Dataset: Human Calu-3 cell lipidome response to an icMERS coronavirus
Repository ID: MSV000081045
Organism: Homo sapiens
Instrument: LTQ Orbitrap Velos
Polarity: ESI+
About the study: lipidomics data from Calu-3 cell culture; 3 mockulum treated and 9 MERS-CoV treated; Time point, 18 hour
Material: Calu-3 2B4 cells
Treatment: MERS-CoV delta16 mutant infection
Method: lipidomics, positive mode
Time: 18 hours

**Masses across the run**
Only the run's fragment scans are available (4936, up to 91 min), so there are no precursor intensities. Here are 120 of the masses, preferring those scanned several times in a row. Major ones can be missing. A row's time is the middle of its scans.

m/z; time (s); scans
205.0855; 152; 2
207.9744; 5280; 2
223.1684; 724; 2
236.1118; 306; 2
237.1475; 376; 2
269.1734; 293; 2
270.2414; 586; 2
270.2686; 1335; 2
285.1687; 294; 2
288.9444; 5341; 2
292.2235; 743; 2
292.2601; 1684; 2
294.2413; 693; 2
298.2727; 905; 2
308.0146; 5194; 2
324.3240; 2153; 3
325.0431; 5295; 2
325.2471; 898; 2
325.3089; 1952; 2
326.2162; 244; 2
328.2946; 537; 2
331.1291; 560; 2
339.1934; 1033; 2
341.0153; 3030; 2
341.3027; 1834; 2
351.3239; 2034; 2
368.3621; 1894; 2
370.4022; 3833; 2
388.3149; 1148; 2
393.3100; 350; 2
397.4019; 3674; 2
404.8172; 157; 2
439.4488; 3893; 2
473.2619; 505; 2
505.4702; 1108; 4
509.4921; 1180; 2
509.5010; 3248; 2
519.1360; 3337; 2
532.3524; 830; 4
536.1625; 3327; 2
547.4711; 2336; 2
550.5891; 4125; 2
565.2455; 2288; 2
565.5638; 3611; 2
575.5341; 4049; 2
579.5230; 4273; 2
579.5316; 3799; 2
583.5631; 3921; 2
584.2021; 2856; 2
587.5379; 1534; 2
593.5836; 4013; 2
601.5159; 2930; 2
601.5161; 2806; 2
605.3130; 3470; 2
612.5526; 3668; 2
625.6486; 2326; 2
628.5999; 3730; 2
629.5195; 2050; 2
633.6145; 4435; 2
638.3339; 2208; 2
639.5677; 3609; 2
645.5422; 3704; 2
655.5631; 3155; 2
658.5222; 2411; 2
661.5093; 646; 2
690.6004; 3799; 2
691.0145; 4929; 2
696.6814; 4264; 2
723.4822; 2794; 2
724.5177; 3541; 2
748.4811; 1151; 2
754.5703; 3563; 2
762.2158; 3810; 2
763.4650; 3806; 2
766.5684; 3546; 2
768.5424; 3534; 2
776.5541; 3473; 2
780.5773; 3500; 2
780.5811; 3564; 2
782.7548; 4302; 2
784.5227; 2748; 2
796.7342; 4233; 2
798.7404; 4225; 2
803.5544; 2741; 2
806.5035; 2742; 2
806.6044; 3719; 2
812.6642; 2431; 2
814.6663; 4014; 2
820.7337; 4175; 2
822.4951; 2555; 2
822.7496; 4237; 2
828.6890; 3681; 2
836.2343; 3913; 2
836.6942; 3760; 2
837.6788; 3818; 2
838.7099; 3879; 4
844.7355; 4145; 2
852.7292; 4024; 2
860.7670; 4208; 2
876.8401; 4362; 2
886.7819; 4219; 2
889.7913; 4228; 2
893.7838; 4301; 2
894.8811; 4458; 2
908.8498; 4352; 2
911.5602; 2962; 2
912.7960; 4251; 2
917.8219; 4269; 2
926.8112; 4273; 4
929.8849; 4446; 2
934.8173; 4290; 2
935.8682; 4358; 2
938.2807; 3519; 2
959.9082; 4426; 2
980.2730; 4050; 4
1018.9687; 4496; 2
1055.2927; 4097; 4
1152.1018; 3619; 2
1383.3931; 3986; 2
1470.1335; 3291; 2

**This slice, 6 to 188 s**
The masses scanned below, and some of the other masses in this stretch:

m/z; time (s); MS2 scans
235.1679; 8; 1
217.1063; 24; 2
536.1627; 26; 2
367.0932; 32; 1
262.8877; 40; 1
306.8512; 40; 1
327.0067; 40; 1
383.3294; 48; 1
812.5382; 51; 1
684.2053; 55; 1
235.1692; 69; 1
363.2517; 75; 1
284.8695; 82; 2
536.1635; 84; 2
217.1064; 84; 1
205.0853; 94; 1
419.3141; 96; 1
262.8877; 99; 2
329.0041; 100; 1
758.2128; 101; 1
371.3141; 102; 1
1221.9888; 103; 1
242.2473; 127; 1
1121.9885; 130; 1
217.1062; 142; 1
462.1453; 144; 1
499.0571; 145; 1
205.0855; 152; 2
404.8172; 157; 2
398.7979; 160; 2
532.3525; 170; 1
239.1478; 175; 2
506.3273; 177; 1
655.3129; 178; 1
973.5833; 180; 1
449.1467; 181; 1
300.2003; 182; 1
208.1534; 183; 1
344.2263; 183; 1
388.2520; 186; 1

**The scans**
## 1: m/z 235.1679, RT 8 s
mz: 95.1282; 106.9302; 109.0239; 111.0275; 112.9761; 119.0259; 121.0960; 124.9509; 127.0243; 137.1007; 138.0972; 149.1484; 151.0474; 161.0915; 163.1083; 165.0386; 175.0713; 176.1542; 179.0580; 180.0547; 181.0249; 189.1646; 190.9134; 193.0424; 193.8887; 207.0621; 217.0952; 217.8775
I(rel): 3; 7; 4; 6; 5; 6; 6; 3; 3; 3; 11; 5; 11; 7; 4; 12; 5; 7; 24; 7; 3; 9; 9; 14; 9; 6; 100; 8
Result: Best ion formula, uncertain: C15H23O2+. Some main peaks are unassigned, so the spectrum may be mixed.

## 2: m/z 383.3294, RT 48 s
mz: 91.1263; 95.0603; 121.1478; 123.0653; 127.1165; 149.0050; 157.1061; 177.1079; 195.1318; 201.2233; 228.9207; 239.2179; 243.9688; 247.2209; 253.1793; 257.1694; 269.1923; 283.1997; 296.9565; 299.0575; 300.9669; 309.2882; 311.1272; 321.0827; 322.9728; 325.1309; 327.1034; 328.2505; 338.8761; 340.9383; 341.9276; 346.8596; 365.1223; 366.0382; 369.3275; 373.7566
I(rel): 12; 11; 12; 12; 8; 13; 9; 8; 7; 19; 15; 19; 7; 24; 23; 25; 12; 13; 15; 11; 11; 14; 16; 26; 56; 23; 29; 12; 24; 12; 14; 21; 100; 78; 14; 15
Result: By mass alone: 123.0653 C4H11O4+, 95.0603 C5H7N2+.

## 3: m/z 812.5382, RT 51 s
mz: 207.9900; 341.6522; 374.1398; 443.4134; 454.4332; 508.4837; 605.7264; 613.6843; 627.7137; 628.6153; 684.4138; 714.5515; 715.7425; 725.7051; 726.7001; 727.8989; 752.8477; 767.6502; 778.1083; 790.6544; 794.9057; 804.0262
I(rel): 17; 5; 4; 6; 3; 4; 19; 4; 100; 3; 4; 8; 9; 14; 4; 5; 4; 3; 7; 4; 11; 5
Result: Best ion formula, uncertain: C44H79NO10P+. A better scan would help confirm this. Some main peaks are unassigned, so the spectrum may be mixed.

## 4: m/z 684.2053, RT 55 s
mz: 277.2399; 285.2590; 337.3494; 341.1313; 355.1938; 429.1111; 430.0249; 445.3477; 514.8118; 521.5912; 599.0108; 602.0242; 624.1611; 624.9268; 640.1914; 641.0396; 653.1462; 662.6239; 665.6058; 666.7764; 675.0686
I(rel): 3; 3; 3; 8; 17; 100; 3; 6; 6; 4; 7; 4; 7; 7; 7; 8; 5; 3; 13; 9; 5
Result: Formula candidates: C37H34NO12+, score 0.20.

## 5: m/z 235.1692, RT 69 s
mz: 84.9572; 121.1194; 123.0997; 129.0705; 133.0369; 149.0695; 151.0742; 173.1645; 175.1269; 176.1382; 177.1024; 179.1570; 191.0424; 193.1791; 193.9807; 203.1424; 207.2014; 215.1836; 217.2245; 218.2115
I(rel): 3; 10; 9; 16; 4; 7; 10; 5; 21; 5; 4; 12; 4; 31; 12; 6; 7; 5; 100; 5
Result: Best ion formula, uncertain: C15H23O2+. A better scan would help confirm this. Some main peaks are unassigned, so the spectrum may be mixed.

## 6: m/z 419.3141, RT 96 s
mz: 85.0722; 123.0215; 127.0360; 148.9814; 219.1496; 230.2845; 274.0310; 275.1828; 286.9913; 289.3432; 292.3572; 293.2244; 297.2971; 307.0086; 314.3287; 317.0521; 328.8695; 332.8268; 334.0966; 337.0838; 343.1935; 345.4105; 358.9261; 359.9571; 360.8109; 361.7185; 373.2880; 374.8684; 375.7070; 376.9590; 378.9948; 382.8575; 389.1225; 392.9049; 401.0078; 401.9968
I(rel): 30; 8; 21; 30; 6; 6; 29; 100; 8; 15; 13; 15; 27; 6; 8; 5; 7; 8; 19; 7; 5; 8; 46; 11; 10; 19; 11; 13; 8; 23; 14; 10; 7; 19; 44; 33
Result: Best ion formula, uncertain: C26H43O4+. A better scan would help confirm this. Some main peaks are unassigned, so the spectrum may be mixed.

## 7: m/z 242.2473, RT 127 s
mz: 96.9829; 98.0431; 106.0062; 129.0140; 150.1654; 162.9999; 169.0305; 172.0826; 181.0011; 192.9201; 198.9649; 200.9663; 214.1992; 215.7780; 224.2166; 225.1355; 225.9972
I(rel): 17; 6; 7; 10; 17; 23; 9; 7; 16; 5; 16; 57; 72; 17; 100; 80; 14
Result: Best ion formula, uncertain: C15H32NO+. A better scan would help confirm this. Some main peaks are unassigned, so the spectrum may be mixed.

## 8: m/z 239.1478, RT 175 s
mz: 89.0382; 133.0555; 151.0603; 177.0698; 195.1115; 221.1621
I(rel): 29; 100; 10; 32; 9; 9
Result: Ion formula C10H23O6+; adduct and structure open. A better scan would help confirm this. Some main peaks are unassigned, so the spectrum may be mixed.

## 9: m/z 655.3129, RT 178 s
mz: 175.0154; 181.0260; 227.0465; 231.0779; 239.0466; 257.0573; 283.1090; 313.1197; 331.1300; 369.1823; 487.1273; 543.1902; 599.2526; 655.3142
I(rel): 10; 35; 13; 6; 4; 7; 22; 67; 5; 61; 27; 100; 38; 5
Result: Formula candidates: C40H44N2NaO5+, score 0.19. Neutral losses: C4H8 to 599.2526.

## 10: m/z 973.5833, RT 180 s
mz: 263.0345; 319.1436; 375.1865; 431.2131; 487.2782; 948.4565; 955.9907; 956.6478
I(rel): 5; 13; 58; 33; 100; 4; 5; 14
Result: Best ion formula, uncertain: C58H87O8P2+. A better scan would help confirm this.

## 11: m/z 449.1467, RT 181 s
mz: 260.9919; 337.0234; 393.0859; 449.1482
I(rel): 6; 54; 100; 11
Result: Best ion formula, uncertain: C19H31O8P2+. A better scan would help confirm this.
Fragment ions: 260.9919 C5H11O8P2+; 337.0234 C11H15O8P2+; 393.0859 C15H23O8P2+ (C4H8 lost); 449.1482 C19H31O8P2+ (precursor)
Possible structures for C19H30O8P2 [M+H]+ (probability): 0.32 CC(C)(C)c1ccc(OP2(=O)OCC3(COP(=O)(O)OC3)CO2)c(C(C)(C)C)c1; 0.68 none of these

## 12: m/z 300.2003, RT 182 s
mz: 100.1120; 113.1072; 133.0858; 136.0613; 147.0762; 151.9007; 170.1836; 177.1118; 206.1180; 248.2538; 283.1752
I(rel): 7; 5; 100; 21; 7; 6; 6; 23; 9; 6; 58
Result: Ion formula C12H30NO7+; adduct and structure open. Likely class: Organooxygen compounds. A better scan would help confirm this.
Fragment ions: 133.0858 C6H13O3+; 283.1752 C12H27O7+ (NH3 lost)

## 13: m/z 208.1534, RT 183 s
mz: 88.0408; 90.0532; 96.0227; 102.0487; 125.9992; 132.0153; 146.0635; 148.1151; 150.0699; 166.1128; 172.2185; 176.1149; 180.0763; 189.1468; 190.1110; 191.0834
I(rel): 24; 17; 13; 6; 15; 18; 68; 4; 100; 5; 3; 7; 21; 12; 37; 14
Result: Best ion formula, uncertain: C9H22NO4+. A better scan would help confirm this. Some main peaks are unassigned, so the spectrum may be mixed.

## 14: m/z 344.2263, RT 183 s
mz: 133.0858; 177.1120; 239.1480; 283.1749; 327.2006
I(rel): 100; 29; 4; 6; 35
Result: [M+NH4]+ of C14H30O8: heptaethylene glycol, OCCOCCOCCOCCOCCOCCOCCO. Likely class: Organooxygen compounds.
Fragment ions: 133.0858 C6H13O3+ (piece *CCOCCOCCO); 177.1120 C8H17O4+ (piece *CCOCCOCCOCCO); 239.1480 C10H23O6+ (piece *OCCOCCOCCOCCOCCO); 283.1749 C12H27O7+ (piece *OCCOCCOCCOCCOCCOCCO); 327.2006 C14H31O8+ (NH3 lost)
Possible structures for C14H30O8 [M+NH4]+ (probability): 0.99 heptaethylene glycol, OCCOCCOCCOCCOCCOCCOCCO; 0.01 none of these

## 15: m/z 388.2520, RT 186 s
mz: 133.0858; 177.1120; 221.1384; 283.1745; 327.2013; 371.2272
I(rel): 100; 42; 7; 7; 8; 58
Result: [M+NH4]+ of C16H34O9: Octaethylene glycol, OCCOCCOCCOCCOCCOCCOCCOCCO. Likely class: Organooxygen compounds.
Fragment ions: 133.0858 C6H13O3+ (piece *CCOCCOCCO); 177.1120 C8H17O4+ (piece *CCOCCOCCOCCO); 283.1745 C12H27O7+ (piece *OCCOCCOCCOCCOCCOCCO); 327.2013 C14H31O8+ (piece *OCCOCCOCCOCCOCCOCCOCCO); 371.2272 C16H35O9+ (NH3 lost)
Possible structures for C16H34O9 [M+NH4]+ (probability): 0.92 Octaethylene glycol, OCCOCCOCCOCCOCCOCCOCCOCCO; 0.08 none of these

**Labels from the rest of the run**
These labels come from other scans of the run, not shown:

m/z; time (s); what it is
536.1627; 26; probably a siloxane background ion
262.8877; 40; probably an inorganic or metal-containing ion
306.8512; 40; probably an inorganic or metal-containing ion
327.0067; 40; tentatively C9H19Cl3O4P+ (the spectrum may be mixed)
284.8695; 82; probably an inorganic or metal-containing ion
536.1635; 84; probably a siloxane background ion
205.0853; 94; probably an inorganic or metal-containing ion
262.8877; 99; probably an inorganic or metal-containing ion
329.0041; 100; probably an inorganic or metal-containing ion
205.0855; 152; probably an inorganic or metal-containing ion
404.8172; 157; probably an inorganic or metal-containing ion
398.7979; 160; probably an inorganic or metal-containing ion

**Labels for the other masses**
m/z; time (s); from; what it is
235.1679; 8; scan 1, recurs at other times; tentatively C15H23O2+ (the spectrum may be mixed) (perhaps background, or a peak's tail)
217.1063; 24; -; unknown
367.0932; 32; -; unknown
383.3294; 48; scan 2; unknown
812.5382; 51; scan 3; tentatively C44H79NO10P+ (the spectrum may be mixed)
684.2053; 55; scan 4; unknown
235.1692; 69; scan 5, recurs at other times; tentatively C15H23O2+ (the spectrum may be mixed) (perhaps background, or a peak's tail)
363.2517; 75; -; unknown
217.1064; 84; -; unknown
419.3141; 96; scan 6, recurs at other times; tentatively C26H43O4+ (the spectrum may be mixed) (perhaps background, or a peak's tail)
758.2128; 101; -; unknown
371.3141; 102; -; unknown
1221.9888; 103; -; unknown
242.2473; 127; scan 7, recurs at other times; tentatively C15H32NO+ (the spectrum may be mixed) (perhaps background, or a peak's tail)
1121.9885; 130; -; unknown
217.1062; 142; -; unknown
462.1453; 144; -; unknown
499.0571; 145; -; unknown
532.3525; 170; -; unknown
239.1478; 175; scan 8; probably C10H23O6+ (the spectrum may be mixed)
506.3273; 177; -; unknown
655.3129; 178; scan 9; unknown
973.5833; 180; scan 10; tentatively C58H87O8P2+
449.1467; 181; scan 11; tentatively C19H31O8P2+
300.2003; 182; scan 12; probably C12H30NO7+
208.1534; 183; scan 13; tentatively C9H22NO4+ (the spectrum may be mixed)
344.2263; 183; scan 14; heptaethylene glycol, C14H30O8 [M+NH4]+, usually a lab contaminant
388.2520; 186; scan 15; Octaethylene glycol, C16H34O9 [M+NH4]+, usually a lab contaminant